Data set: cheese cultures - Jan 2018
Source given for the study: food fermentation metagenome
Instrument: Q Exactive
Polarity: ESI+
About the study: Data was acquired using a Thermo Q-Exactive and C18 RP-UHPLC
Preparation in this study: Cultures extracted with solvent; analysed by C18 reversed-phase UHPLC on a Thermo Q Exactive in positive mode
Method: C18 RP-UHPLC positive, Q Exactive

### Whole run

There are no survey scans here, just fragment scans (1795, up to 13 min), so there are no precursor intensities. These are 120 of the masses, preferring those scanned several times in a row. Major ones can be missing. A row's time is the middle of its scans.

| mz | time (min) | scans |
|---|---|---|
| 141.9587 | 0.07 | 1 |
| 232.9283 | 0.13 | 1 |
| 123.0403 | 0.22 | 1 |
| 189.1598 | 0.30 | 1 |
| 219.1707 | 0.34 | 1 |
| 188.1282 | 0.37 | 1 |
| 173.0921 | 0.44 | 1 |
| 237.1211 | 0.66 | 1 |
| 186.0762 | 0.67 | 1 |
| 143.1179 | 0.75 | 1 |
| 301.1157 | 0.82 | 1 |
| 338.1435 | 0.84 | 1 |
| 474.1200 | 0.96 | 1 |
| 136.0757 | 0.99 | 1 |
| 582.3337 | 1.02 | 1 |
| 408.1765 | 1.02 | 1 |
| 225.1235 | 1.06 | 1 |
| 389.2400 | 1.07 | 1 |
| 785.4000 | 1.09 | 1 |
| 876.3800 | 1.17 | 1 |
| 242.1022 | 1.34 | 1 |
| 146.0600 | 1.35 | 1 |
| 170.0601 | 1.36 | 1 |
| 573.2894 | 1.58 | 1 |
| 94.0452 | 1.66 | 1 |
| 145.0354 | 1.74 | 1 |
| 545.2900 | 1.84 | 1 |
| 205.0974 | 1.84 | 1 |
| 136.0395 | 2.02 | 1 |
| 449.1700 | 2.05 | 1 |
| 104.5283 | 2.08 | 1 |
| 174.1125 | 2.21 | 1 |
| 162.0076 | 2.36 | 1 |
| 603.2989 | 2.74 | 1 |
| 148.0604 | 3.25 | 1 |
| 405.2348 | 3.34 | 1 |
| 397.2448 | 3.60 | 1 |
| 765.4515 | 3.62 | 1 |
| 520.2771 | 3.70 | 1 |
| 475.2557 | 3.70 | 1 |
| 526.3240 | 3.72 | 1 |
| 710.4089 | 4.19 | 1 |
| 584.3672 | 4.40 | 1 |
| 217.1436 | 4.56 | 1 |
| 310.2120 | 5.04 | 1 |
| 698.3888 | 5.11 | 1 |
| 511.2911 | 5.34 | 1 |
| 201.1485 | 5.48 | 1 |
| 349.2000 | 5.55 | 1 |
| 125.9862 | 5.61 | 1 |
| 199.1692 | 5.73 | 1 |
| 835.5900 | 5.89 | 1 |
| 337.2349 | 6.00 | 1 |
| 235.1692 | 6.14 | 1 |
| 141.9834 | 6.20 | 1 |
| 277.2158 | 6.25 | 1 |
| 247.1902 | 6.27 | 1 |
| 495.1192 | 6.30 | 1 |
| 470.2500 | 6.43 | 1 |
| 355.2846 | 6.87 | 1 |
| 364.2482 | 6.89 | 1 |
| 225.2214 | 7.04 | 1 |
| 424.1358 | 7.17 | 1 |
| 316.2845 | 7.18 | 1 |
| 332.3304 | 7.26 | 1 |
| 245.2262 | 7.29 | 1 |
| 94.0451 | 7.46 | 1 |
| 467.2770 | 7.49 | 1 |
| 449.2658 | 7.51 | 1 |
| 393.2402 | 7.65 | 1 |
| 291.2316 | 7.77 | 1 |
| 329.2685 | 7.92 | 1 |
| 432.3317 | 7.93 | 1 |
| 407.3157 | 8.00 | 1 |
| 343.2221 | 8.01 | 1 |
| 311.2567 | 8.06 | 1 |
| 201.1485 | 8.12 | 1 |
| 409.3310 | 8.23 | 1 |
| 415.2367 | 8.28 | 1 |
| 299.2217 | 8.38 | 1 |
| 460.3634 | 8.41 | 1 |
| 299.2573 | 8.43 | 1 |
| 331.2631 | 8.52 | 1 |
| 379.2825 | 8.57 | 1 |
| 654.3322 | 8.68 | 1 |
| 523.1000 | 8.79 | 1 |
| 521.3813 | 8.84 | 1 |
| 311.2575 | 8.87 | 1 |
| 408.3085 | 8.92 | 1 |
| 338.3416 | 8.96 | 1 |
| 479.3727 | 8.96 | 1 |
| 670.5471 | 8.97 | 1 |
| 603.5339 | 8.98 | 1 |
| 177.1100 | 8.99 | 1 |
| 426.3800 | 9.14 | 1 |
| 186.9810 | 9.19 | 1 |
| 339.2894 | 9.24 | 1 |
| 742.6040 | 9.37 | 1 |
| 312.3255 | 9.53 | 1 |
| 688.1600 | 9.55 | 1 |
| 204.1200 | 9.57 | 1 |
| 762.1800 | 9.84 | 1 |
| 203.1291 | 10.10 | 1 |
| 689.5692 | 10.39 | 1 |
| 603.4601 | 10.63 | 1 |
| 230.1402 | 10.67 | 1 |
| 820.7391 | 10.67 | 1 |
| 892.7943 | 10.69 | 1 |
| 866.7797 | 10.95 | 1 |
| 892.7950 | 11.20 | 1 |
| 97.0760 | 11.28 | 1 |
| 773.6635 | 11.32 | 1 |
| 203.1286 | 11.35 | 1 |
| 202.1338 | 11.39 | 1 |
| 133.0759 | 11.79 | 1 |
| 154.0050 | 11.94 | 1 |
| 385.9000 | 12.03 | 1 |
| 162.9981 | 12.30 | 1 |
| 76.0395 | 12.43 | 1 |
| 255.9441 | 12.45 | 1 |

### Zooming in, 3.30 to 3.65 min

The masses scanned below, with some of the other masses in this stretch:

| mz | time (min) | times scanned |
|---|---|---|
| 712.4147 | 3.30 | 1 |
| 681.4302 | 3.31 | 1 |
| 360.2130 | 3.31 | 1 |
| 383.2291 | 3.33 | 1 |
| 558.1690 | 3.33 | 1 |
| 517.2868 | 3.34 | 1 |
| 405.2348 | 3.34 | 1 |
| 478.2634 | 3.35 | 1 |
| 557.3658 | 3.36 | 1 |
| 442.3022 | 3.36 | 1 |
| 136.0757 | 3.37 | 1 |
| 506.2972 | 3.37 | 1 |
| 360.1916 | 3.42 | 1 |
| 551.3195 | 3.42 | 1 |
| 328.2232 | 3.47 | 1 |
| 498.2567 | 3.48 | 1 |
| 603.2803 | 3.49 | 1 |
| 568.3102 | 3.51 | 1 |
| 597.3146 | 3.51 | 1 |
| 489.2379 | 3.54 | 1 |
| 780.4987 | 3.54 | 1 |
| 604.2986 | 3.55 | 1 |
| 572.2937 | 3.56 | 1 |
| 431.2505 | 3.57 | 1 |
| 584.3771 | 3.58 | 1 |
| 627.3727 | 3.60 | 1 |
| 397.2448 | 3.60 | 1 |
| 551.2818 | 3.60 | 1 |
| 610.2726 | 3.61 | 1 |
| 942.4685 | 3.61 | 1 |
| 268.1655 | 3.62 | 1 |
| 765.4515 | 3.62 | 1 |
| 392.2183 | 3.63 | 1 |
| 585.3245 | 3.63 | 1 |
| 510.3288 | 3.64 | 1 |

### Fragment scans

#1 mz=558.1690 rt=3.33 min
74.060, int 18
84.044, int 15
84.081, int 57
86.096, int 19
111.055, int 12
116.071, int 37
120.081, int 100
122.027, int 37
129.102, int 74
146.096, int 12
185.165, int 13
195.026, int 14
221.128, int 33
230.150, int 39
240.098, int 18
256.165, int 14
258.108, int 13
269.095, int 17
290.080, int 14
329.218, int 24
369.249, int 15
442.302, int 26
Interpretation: C22H32N5O8S2+; most likely C22H31N5O8S2 as [M+H]+. No structure assigned. This scan alone may not settle the call.
Annotated peaks:
- 258.108 C10H16N3O5+
- 256.165 C12H22N3O3+
- 240.098 C10H14N3O4+
- 230.150 C10H20N3O3+
- 221.128 C12H17N2O2+
- 185.165 C10H21N2O+
- 146.096 C10H12N+
- 129.102 C6H13N2O+
- 122.027 C3H8NO2S+
- 120.081 C8H10N+
- 116.071 C5H10NO2+
- 111.055 C5H7N2O+
- 86.096 C5H12N+
- 84.081 C5H10N+
- 84.044 C4H6NO+
- 74.060 C3H8NO+

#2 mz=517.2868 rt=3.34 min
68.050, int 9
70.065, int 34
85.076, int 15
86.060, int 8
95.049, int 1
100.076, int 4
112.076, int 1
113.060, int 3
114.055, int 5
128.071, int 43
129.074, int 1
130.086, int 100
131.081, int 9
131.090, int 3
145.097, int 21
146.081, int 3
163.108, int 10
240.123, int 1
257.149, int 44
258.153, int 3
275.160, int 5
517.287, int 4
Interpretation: Tentative composition C23H41N4O9+. Likely class: Carboxylic acids and derivatives.
Annotated peaks:
- 517.287 C23H41N4O9+ precursor
- 275.160 C12H23N2O5+
- 257.149 C12H21N2O4+
- 163.108 C6H15N2O3+
- 145.097 C6H13N2O2+
- 131.081 C5H11N2O2+
- 130.086 C6H12NO2+
- 128.071 C6H10NO2+
- 114.055 C5H8NO2+
- 100.076 C5H10NO+
- 86.060 C4H8NO+
- 85.076 C4H9N2+
- 70.065 C4H8N+
- 68.050 C4H6N+

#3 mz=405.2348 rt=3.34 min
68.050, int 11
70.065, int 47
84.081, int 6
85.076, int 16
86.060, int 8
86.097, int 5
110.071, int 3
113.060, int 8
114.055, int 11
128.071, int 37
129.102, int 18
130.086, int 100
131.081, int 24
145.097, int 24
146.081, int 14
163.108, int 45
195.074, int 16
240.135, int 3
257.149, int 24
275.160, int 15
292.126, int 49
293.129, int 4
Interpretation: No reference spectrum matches. Ranked ion formulas (unconfirmed): C17H33N4O7+, score 0.10. Small ions: 163.108 C6H15N2O3+, 146.081 C6H12NO3+, 145.097 C6H13N2O2+, 131.081 C5H11N2O2+, 130.086 C6H12NO2+, 129.102 C6H13N2O+, 128.071 C6H10NO2+, 114.055 C5H8NO2+, 113.060 C6H9O2+, 86.060 C4H8NO+, 85.076 C4H9N2+, 84.081 C5H10N+, 70.065 C4H8N+, 68.050 C4H6N+. Often a marker: 70.065 (proline immonium); isomers are possible.

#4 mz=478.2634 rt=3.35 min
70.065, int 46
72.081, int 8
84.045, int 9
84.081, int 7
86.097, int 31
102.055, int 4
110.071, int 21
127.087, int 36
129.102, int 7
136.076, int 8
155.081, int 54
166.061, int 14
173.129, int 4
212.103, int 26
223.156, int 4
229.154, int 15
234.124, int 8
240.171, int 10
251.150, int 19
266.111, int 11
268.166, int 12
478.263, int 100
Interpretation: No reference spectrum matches. Formula: undetermined. Small ions: 173.129 C8H17N2O2+, 155.081 C7H11N2O2+, 136.076 C8H10NO+, 127.087 C6H11N2O+, 110.071 C5H8N3+, 102.055 C4H8NO2+, 86.097 C5H12N+, 84.081 C5H10N+, 84.045 C4H6NO+, 72.081 C4H10N+, 70.065 C4H8N+. Often a marker: 110.071 (histidine immonium), 86.097 (leucine or isoleucine immonium), 84.045 (glutamate or glutamine fragment); isomers are possible.

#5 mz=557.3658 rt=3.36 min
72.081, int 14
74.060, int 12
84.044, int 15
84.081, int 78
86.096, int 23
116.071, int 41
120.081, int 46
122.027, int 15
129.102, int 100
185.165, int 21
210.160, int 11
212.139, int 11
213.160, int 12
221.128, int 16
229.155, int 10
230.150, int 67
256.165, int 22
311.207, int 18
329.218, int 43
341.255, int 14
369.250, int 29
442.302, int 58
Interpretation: Tentatively CCC(C)C(NC(=O)C(NC(=O)C(CCCCN)NC(=O)C(N)C(C)O)C(C)C)C(=O)N1CCCC1C(=O)O or a related isomer (C26H48N6O7, [M+H]+).
Ranked candidates for C26H48N6O7 [M+H]+:
- CCC(C)C(NC(=O)C(NC(=O)C(CCCCN)NC(=O)C(N)C(C)O)C(C)C)C(=O)N1CCCC1C(=O)O 0.14
- none of these 0.86
Annotated peaks:
- 442.302 C21H40N5O5+
- 369.250 C18H33N4O4+
- 341.255 C17H33N4O3+
- 329.218 C15H29N4O4+
- 256.165 C12H22N3O3+
- 230.150 C10H20N3O3+
- 229.155 C11H21N2O3+
- 221.128 C12H17N2O2+
- 213.160 C11H21N2O2+
- 212.139 C10H18N3O2+
- 210.160 C11H20N3O+
- 185.165 C10H21N2O+
- 129.102 C6H13N2O+
- 120.081 C8H10N+
- 116.071 C5H10NO2+
- 86.096 C5H12N+
- 84.081 C5H10N+
- 84.044 C4H6NO+
- 74.060 C3H8NO+
- 72.081 C4H10N+

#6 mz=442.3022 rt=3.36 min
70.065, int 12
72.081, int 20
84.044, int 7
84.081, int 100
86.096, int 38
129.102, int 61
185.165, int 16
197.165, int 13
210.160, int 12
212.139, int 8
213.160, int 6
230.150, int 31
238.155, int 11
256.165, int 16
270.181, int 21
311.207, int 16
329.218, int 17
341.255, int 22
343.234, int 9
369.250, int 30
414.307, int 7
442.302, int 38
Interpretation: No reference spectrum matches. Ranked ion formulas (unconfirmed): C21H40N5O5+, score 0.87. If right, neutral C21H39N5O5, [M+H]+. If C21H40N5O5+: assigned ions: 414.307 C20H40N5O4+, 369.250 C18H33N4O4+, 343.234 C16H31N4O4+, 341.255 C17H33N4O3+, 329.218 C15H29N4O4+, 311.207 C15H27N4O3+, 270.181 C13H24N3O3+, 256.165 C12H22N3O3+, 238.155 C12H20N3O2+, 230.150 C10H20N3O3+, 213.160 C11H21N2O2+, 212.139 C10H18N3O2+, 210.160 C11H20N3O+, 197.165 C11H21N2O+, 185.165 C10H21N2O+, 129.102 C6H13N2O+, 86.096 C5H12N+, 84.081 C5H10N+, 84.044 C4H6NO+, 72.081 C4H10N+, 70.065 C4H8N+.

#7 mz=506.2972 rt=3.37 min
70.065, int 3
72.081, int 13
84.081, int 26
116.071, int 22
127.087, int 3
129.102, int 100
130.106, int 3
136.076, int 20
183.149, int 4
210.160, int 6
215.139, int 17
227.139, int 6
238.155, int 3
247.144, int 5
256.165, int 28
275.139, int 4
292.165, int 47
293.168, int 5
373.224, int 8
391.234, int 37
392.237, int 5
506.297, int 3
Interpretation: C25H40N5O6+; most likely C25H39N5O6 as [M+H]+. No structure assigned.
Ranked candidates for C25H39N5O6 [M+H]+:
- CC(C)C(NC(=O)C(CCCCN)NC(=O)C(N)Cc1ccc(O)cc1)C(=O)N1CCCC1C(=O)O (in silico) 0.22
- none of these 0.78
Annotated peaks:
- 506.297 C25H40N5O6+ precursor
- 391.234 C20H31N4O4+
- 373.224 C20H29N4O3+
- 292.165 C15H22N3O3+
- 275.139 C15H19N2O3+
- 256.165 C12H22N3O3+
- 247.144 C14H19N2O2+
- 227.139 C11H19N2O3+
- 215.139 C10H19N2O3+
- 210.160 C11H20N3O+
- 183.149 C10H19N2O+
- 136.076 C8H10NO+
- 129.102 C6H13N2O+
- 116.071 C5H10NO2+
- 84.081 C5H10N+
- 72.081 C4H10N+

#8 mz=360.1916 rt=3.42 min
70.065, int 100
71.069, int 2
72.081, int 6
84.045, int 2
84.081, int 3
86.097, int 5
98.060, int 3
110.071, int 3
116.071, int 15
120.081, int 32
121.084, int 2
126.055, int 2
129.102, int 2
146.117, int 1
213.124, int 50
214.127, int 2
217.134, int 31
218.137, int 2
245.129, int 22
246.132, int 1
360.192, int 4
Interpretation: [M+H]+ of C19H25N3O4; probably Phe-Pro-Pro, NC(Cc1ccccc1)C(=O)N1CCCC1C(=O)N1CCCC1C(=O)O or a near isomer.
Annotated peaks:
- 360.192 C19H26N3O4+ precursor
- 245.129 C14H17N2O2+
- 217.134 C13H17N2O+
- 213.124 C10H17N2O3+
- 120.081 C8H10N+
- 116.071 C5H10NO2+
- 86.097 C5H12N+
- 72.081 C4H10N+
- 70.065 C4H8N+

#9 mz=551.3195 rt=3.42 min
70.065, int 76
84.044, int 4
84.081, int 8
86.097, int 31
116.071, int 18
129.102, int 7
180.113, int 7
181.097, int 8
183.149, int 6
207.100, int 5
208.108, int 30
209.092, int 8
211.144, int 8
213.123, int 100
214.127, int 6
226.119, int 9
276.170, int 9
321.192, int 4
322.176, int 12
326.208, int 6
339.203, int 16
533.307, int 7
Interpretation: C26H43N6O7+; most likely C26H42N6O7 as [M+H]+. No structure assigned.
Ranked candidates for C26H42N6O7 [M+H]+:
- CC(C)CC(NC(=O)C1CCCN1C(=O)C(N)CCC(N)=O)C(=O)N1CCCC1C(=O)N1CCCC1C(=O)O (in silico) 0.08
- CCC(C)C(NC(=O)C(CCC(N)=O)NC(=O)C1CCCN1)C(=O)N1CCCC1C(=O)N1CCCC1C(=O)O (in silico) 0.03
- CCC(C)C(NC(=O)C1CCCN1C(=O)C(N)CCC(N)=O)C(=O)N1CCCC1C(=O)N1CCCC1C(=O)O (in silico) 0.03
- none of these 0.86
Annotated peaks:
- 533.307 C26H41N6O6+ loss of H2O
- 339.203 C16H27N4O4+
- 326.208 C16H28N3O4+
- 322.176 C16H24N3O4+
- 276.170 C15H22N3O2+
- 226.119 C10H16N3O3+
- 213.123 C10H17N2O3+
- 211.144 C11H19N2O2+
- 209.092 C10H13N2O3+
- 208.108 C10H14N3O2+
- 183.149 C10H19N2O+
- 181.097 C9H13N2O2+
- 180.113 C9H14N3O+
- 129.102 C6H13N2O+
- 116.071 C5H10NO2+
- 86.097 C5H12N+
- 84.081 C5H10N+
- 84.044 C4H6NO+
- 70.065 C4H8N+

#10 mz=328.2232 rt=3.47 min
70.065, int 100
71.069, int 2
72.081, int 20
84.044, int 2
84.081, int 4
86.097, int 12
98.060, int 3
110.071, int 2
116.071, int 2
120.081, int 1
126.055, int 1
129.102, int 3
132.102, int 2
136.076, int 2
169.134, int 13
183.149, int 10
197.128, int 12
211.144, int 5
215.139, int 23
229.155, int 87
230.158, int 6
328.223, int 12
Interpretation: Tentatively Diprotin B, CC(C)CC(NC(=O)C1CCCN1C(=O)C(N)C(C)C)C(=O)O or a related isomer (C16H29N3O4, [M+H]+). Likely class: Carboxylic acids and derivatives.
Ranked candidates for C16H29N3O4 [M+H]+:
- Diprotin B, CC(C)CC(NC(=O)C1CCCN1C(=O)C(N)C(C)C)C(=O)O 0.30
- CCC(C)C(NC(=O)C1CCCN1C(=O)C(N)C(C)C)C(=O)O 0.11
- none of these 0.59
Annotated peaks:
- 328.223 C16H30N3O4+ precursor
- 229.155 C11H21N2O3+ loss of C5H9NO
- 215.139 C10H19N2O3+
- 211.144 C11H19N2O2+
- 197.128 C10H17N2O2+
- 183.149 C10H19N2O+
- 169.134 C9H17N2O+
- 86.097 C5H12N+
- 72.081 C4H10N+
- 70.065 C4H8N+

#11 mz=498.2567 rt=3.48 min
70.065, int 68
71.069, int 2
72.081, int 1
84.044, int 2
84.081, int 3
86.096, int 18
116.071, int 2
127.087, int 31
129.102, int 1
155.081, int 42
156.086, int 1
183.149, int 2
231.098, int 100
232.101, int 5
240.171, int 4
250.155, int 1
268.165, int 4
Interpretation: Ion formula C22H36N5O8+; adduct and structure open. Likely class: Polypeptides.
Annotated peaks:
- 268.165 C13H22N3O3+
- 240.171 C12H22N3O2+
- 231.098 C9H15N2O5+
- 155.081 C7H11N2O2+
- 127.087 C6H11N2O+
- 86.096 C5H12N+
- 70.065 C4H8N+

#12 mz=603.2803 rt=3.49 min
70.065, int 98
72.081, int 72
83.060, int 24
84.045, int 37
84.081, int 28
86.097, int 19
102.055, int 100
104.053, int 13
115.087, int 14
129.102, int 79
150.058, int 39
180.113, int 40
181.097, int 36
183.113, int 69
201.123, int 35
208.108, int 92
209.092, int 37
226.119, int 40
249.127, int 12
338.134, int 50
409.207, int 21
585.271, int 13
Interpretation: Tentative composition C25H43N6O9S+. Another ion of the same compound would help confirm this.
Annotated peaks:
- 585.271 C25H41N6O8S+ loss of H2O
- 338.134 C15H20N3O6+
- 226.119 C10H16N3O3+
- 209.092 C10H13N2O3+
- 208.108 C10H14N3O2+
- 201.123 C9H17N2O3+
- 183.113 C9H15N2O2+
- 181.097 C9H13N2O2+
- 180.113 C9H14N3O+
- 150.058 C5H12NO2S+
- 129.102 C6H13N2O+
- 115.087 C5H11N2O+
- 104.053 C4H10NS+
- 102.055 C4H8NO2+
- 86.097 C5H12N+
- 84.081 C5H10N+
- 84.045 C4H6NO+
- 83.060 C4H7N2+
- 72.081 C4H10N+
- 70.065 C4H8N+

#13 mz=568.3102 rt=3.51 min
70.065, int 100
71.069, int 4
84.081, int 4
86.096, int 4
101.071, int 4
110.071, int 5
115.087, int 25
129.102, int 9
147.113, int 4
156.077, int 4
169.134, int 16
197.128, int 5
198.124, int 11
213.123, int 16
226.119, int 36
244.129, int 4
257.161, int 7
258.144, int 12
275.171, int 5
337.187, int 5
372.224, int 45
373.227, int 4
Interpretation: C25H42N7O8+; most likely C25H41N7O8 as [M+H]+. No structure assigned.
Annotated peaks:
- 372.224 C16H30N5O5+
- 275.171 C11H23N4O4+
- 258.144 C11H20N3O4+
- 257.161 C11H21N4O3+
- 226.119 C10H16N3O3+
- 213.123 C10H17N2O3+
- 198.124 C9H16N3O2+
- 197.128 C10H17N2O2+
- 169.134 C9H17N2O+
- 156.077 C6H10N3O2+
- 147.113 C6H15N2O2+
- 129.102 C6H13N2O+
- 115.087 C5H11N2O+
- 110.071 C5H8N3+
- 86.096 C5H12N+
- 70.065 C4H8N+

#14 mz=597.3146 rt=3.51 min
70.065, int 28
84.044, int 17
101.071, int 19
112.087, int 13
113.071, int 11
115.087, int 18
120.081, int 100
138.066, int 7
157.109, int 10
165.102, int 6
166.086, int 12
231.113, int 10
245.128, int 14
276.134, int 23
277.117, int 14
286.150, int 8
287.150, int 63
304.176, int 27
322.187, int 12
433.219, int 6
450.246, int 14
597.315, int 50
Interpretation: C29H41N8O6+; most likely C29H40N8O6 as [M+H]+. No structure assigned. Likely class: Polypeptides.
Ranked candidates for C29H40N8O6 [M+H]+:
- N=C(N)NCCCC(NC(=O)C(N)Cc1ccccc1)C(=O)NC(CCC(N)=O)C(=O)NC(Cc1ccccc1)C(=O)O (in silico) 0.23
- none of these 0.77
Annotated peaks:
- 597.315 C29H41N8O6+ precursor
- 450.246 C20H32N7O5+
- 433.219 C20H29N6O5+
- 322.187 C15H24N5O3+
- 276.134 C14H18N3O3+
- 245.128 C14H17N2O2+
- 231.113 C13H15N2O2+
- 166.086 C9H12NO2+
- 165.102 C9H13N2O+
- 157.109 C6H13N4O+
- 138.066 C6H8N3O+
- 120.081 C8H10N+
- 115.087 C5H11N2O+
- 113.071 C5H9N2O+
- 112.087 C5H10N3+
- 101.071 C4H9N2O+
- 84.044 C4H6NO+
- 70.065 C4H8N+

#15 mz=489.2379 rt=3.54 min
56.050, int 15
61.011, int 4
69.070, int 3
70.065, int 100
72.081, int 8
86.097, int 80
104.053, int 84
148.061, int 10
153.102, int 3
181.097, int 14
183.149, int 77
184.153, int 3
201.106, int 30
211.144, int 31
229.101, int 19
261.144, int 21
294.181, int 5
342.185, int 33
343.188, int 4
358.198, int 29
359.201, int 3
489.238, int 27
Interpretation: C21H37N4O7S+; most likely C21H36N4O7S as [M+H]+. No structure assigned. Likely class: Polypeptides.
Ranked candidates for C21H36N4O7S [M+H]+:
- CSCCC(N)C(=O)N1CCCC1C(=O)NC(CC(C)C)C(=O)NC(CCC(=O)O)C(=O)O (in silico) 0.11
- CCC(C)C(NC(=O)C1CCCN1C(=O)C(N)CCSC)C(=O)NC(CCC(=O)O)C(=O)O (in silico) 0.05
- none of these 0.84
Annotated peaks:
- 489.238 C21H37N4O7S+ precursor
- 358.198 C16H28N3O6+
- 342.185 C16H28N3O3S+
- 294.181 C15H24N3O3+
- 261.144 C11H21N2O5+
- 211.144 C11H19N2O2+
- 201.106 C9H17N2OS+
- 183.149 C10H19N2O+
- 181.097 C9H13N2O2+
- 148.061 C5H10NO4+
- 104.053 C4H10NS+
- 86.097 C5H12N+
- 72.081 C4H10N+
- 70.065 C4H8N+
- 56.050 C3H6N+

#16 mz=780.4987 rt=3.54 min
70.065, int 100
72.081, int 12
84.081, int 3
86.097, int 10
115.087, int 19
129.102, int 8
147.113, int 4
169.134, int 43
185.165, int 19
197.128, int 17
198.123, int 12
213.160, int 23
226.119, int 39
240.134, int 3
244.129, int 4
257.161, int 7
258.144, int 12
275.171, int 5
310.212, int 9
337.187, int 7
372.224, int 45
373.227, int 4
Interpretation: Tentatively CC(C)CC(NC(=O)C(N)C(C)C)C(=O)N1CCCC1C(=O)NC(C(=O)N1CCCC1C(=O)NC(CCC(N)=O)C(=O)NC(CCCCN)C(=O)O)C(C)C or a related isomer (C37H65N9O9, [M+H]+). Likely class: Carboxylic acids and derivatives.
Ranked candidates for C37H65N9O9 [M+H]+:
- CC(C)CC(NC(=O)C(N)C(C)C)C(=O)N1CCCC1C(=O)NC(C(=O)N1CCCC1C(=O)NC(CCC(N)=O)C(=O)NC(CCCCN)C(=O)O)C(C)C 0.14
- none of these 0.86
Annotated peaks:
- 310.212 C16H28N3O3+
- 275.171 C11H23N4O4+
- 258.144 C11H20N3O4+
- 257.161 C11H21N4O3+
- 226.119 C10H16N3O3+
- 213.160 C11H21N2O2+
- 198.123 C9H16N3O2+
- 197.128 C10H17N2O2+
- 185.165 C10H21N2O+
- 169.134 C9H17N2O+
- 147.113 C6H15N2O2+
- 129.102 C6H13N2O+
- 115.087 C5H11N2O+
- 86.097 C5H12N+
- 72.081 C4H10N+
- 70.065 C4H8N+

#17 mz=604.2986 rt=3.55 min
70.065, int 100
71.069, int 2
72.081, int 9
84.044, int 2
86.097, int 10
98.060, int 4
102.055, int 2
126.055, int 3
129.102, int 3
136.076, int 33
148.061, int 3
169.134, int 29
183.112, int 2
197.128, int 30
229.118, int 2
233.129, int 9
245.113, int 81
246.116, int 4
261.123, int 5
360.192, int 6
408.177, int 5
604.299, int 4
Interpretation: C29H42N5O9+; most likely C29H41N5O9 as [M+H]+. No structure assigned.
Ranked candidates for C29H41N5O9 [M+H]+:
- CC(C)C(N)C(=O)N1CCCC1C(=O)NC(Cc1ccc(O)cc1)C(=O)N1CCCC1C(=O)NC(CCC(=O)O)C(=O)O (in silico) 0.18
- none of these 0.82
Annotated peaks:
- 604.299 C29H42N5O9+ precursor
- 408.177 C19H26N3O7+
- 360.192 C19H26N3O4+
- 261.123 C14H17N2O3+
- 245.113 C10H17N2O5+
- 233.129 C13H17N2O2+
- 197.128 C10H17N2O2+
- 169.134 C9H17N2O+
- 136.076 C8H10NO+
- 98.060 C5H8NO+
- 86.097 C5H12N+
- 72.081 C4H10N+
- 70.065 C4H8N+

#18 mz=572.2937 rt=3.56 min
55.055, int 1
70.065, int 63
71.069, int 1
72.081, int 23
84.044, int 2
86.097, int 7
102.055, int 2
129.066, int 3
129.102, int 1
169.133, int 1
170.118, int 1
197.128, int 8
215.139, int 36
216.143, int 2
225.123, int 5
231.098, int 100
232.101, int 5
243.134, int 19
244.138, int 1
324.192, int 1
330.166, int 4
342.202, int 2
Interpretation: C25H42N5O10+; most likely C25H41N5O10 as [M+H]+. No structure assigned.
Ranked candidates for C25H41N5O10 [M+H]+:
- CCC(C)C(NC(=O)C(N)CCC(=O)O)C(=O)NC(C(=O)N1CCCC1C(=O)NC(CC(=O)O)C(=O)O)C(C)C (in silico) 0.06
- CC(C)CC(NC(=O)C(N)CCC(=O)O)C(=O)NC(C(=O)N1CCCC1C(=O)NC(CC(=O)O)C(=O)O)C(C)C (in silico) 0.04
- none of these 0.90
Annotated peaks:
- 330.166 C14H24N3O6+
- 243.134 C11H19N2O4+
- 231.098 C9H15N2O5+
- 225.123 C11H17N2O3+
- 215.139 C10H19N2O3+
- 197.128 C10H17N2O2+
- 86.097 C5H12N+
- 72.081 C4H10N+
- 70.065 C4H8N+

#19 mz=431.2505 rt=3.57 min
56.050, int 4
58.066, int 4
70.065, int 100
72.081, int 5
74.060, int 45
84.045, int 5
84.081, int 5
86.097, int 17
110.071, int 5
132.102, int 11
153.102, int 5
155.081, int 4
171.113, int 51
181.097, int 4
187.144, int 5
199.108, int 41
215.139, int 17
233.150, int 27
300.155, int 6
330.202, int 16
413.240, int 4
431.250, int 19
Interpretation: C19H35N4O7+; most likely C19H34N4O7 as [M+H]+. No structure assigned.
Ranked candidates for C19H34N4O7 [M+H]+:
- CCC(C)C(NC(=O)C(NC(=O)C1CCCN1C(=O)C(N)C(C)O)C(C)O)C(=O)O (in silico) 0.07
- CC(C)CC(NC(=O)C(NC(=O)C1CCCN1C(=O)C(N)C(C)O)C(C)O)C(=O)O (in silico) 0.06
- none of these 0.87
Annotated peaks:
- 431.250 C19H35N4O7+ precursor
- 330.202 C15H28N3O5+
- 300.155 C13H22N3O5+
- 233.150 C10H21N2O4+
- 215.139 C10H19N2O3+
- 199.108 C9H15N2O3+
- 187.144 C9H19N2O2+
- 171.113 C8H15N2O2+
- 153.102 C8H13N2O+
- 132.102 C6H14NO2+
- 110.071 C5H8N3+
- 86.097 C5H12N+
- 84.081 C5H10N+
- 84.045 C4H6NO+
- 74.060 C3H8NO+
- 72.081 C4H10N+
- 70.065 C4H8N+

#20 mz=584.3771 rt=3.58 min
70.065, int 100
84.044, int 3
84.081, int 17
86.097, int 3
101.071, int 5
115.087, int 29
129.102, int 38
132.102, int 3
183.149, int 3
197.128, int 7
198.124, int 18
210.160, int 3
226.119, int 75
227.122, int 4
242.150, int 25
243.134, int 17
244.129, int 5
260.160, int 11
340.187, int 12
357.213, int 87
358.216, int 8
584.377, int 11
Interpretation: C27H50N7O7+; most likely C27H49N7O7 as [M+H]+. No structure assigned.
Ranked candidates for C27H49N7O7 [M+H]+:
- CC(C)CC(NC(=O)C(CCC(N)=O)NC(=O)C1CCCN1C(=O)C(NC(=O)C(N)CCCCN)C(C)C)C(=O)O (in silico) 0.09
- CCC(C)C(NC(=O)C(CCC(N)=O)NC(=O)C1CCCN1C(=O)C(NC(=O)C(N)CCCCN)C(C)C)C(=O)O (in silico) 0.03
- none of these 0.88
Annotated peaks:
- 584.377 C27H50N7O7+ precursor
- 357.213 C16H29N4O5+
- 340.187 C16H26N3O5+
- 260.160 C11H22N3O4+
- 244.129 C10H18N3O4+
- 243.134 C11H19N2O4+
- 242.150 C11H20N3O3+
- 226.119 C10H16N3O3+
- 198.124 C9H16N3O2+
- 197.128 C10H17N2O2+
- 129.102 C6H13N2O+
- 115.087 C5H11N2O+
- 101.071 C4H9N2O+
- 84.081 C5H10N+
- 70.065 C4H8N+

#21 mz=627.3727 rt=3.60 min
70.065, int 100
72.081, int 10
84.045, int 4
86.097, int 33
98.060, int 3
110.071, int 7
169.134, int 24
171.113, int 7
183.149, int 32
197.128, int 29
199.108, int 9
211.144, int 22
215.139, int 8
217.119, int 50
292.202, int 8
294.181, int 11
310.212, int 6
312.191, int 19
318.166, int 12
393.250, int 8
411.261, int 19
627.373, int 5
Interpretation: Tentatively CCC(C)C(NC(=O)C1CCCN1C(=O)C(N)C(C)C)C(=O)NC(C(=O)N1CCCC1C(=O)NC(C(=O)O)C(C)O)C(C)O or a related isomer (C29H50N6O9, [M+H]+). Likely class: Polypeptides.
Ranked candidates for C29H50N6O9 [M+H]+:
- CCC(C)C(NC(=O)C1CCCN1C(=O)C(N)C(C)C)C(=O)NC(C(=O)N1CCCC1C(=O)NC(C(=O)O)C(C)O)C(C)O 0.12
- CC(C)CC(NC(=O)C1CCCN1C(=O)C(N)C(C)C)C(=O)NC(C(=O)N1CCCC1C(=O)NC(C(=O)O)C(C)O)C(C)O (in silico) 0.03
- none of these 0.85
Annotated peaks:
- 627.373 C29H51N6O9+ precursor
- 393.250 C20H33N4O4+
- 318.166 C13H24N3O6+
- 312.191 C15H26N3O4+
- 310.212 C16H28N3O3+
- 294.181 C15H24N3O3+
- 292.202 C16H26N3O2+
- 217.119 C9H17N2O4+
- 215.139 C10H19N2O3+
- 211.144 C11H19N2O2+
- 199.108 C9H15N2O3+
- 197.128 C10H17N2O2+
- 183.149 C10H19N2O+
- 171.113 C8H15N2O2+
- 169.134 C9H17N2O+
- 110.071 C5H8N3+
- 86.097 C5H12N+
- 84.045 C4H6NO+
- 72.081 C4H10N+
- 70.065 C4H8N+

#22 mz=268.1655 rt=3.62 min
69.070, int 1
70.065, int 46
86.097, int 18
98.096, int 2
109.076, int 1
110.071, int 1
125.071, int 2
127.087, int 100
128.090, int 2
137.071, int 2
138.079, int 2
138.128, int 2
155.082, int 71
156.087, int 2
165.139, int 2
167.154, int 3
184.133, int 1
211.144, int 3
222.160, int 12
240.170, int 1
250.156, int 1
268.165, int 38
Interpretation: Ion formula C13H22N3O3+; adduct and structure open.
Annotated peaks:
- 268.165 C13H22N3O3+ precursor
- 222.160 C12H20N3O+ loss of CH2O2
- 155.082 C7H11N2O2+
- 127.087 C6H11N2O+
- 86.097 C5H12N+
- 70.065 C4H8N+

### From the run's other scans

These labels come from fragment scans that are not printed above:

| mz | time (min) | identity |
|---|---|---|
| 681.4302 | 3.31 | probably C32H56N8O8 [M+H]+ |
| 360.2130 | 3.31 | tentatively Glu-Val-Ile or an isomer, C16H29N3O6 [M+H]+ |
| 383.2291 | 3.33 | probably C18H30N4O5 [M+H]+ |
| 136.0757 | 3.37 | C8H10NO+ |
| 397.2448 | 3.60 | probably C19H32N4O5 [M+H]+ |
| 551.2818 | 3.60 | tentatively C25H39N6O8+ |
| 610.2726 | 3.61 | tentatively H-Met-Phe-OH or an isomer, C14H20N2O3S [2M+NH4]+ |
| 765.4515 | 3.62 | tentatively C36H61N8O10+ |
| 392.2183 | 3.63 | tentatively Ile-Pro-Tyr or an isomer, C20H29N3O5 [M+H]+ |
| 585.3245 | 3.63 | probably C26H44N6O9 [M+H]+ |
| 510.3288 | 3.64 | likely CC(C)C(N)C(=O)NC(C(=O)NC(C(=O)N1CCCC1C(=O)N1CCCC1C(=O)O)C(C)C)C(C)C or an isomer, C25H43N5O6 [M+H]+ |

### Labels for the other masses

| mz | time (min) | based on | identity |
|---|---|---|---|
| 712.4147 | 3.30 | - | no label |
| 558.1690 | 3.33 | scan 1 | probably C22H31N5O8S2 [M+H]+ |
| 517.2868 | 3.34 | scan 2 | tentatively C23H41N4O9+ |
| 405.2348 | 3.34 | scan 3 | no label |
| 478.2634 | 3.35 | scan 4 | no label |
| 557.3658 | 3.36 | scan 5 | tentatively CCC(C)C(NC(=O)C(NC(=O)C(CCCCN)NC(=O)C(N)C(C)O)C(C)C)C(=O)N1CCCC1C(=O)O or an isomer, C26H48N6O7 [M+H]+ |
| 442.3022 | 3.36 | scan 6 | no label |
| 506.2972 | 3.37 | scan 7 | probably C25H39N5O6 [M+H]+ |
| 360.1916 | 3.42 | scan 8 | likely Phe-Pro-Pro or an isomer, C19H25N3O4 [M+H]+ |
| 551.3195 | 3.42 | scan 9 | probably C26H42N6O7 [M+H]+ |
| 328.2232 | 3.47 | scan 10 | tentatively Diprotin B or an isomer, C16H29N3O4 [M+H]+ |
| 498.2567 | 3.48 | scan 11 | C22H36N5O8+ |
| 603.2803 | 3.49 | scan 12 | tentatively C25H43N6O9S+ |
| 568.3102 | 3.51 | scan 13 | probably C25H41N7O8 [M+H]+ |
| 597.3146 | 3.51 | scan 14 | probably C29H40N8O6 [M+H]+ |
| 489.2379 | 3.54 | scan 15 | probably C21H36N4O7S [M+H]+ |
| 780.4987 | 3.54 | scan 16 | tentatively CC(C)CC(NC(=O)C(N)C(C)C)C(=O)N1CCCC1C(=O)NC(C(=O)N1CCCC1C(=O)NC(CCC(N)=O)C(=O)NC(CCCCN)C(=O)O)C(C)C or an isomer, C37H65N9O9 [M+H]+ |
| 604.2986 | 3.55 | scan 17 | probably C29H41N5O9 [M+H]+ |
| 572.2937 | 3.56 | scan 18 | probably C25H41N5O10 [M+H]+ |
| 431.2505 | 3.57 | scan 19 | probably C19H34N4O7 [M+H]+ |
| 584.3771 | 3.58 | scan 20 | probably C27H49N7O7 [M+H]+ |
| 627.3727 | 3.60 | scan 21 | tentatively CCC(C)C(NC(=O)C1CCCN1C(=O)C(N)C(C)C)C(=O)NC(C(=O)N1CCCC1C(=O)NC(C(=O)O)C(C)O)C(C)O or an isomer, C29H50N6O9 [M+H]+ |
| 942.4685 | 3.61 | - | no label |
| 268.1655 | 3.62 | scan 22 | C13H22N3O3+ |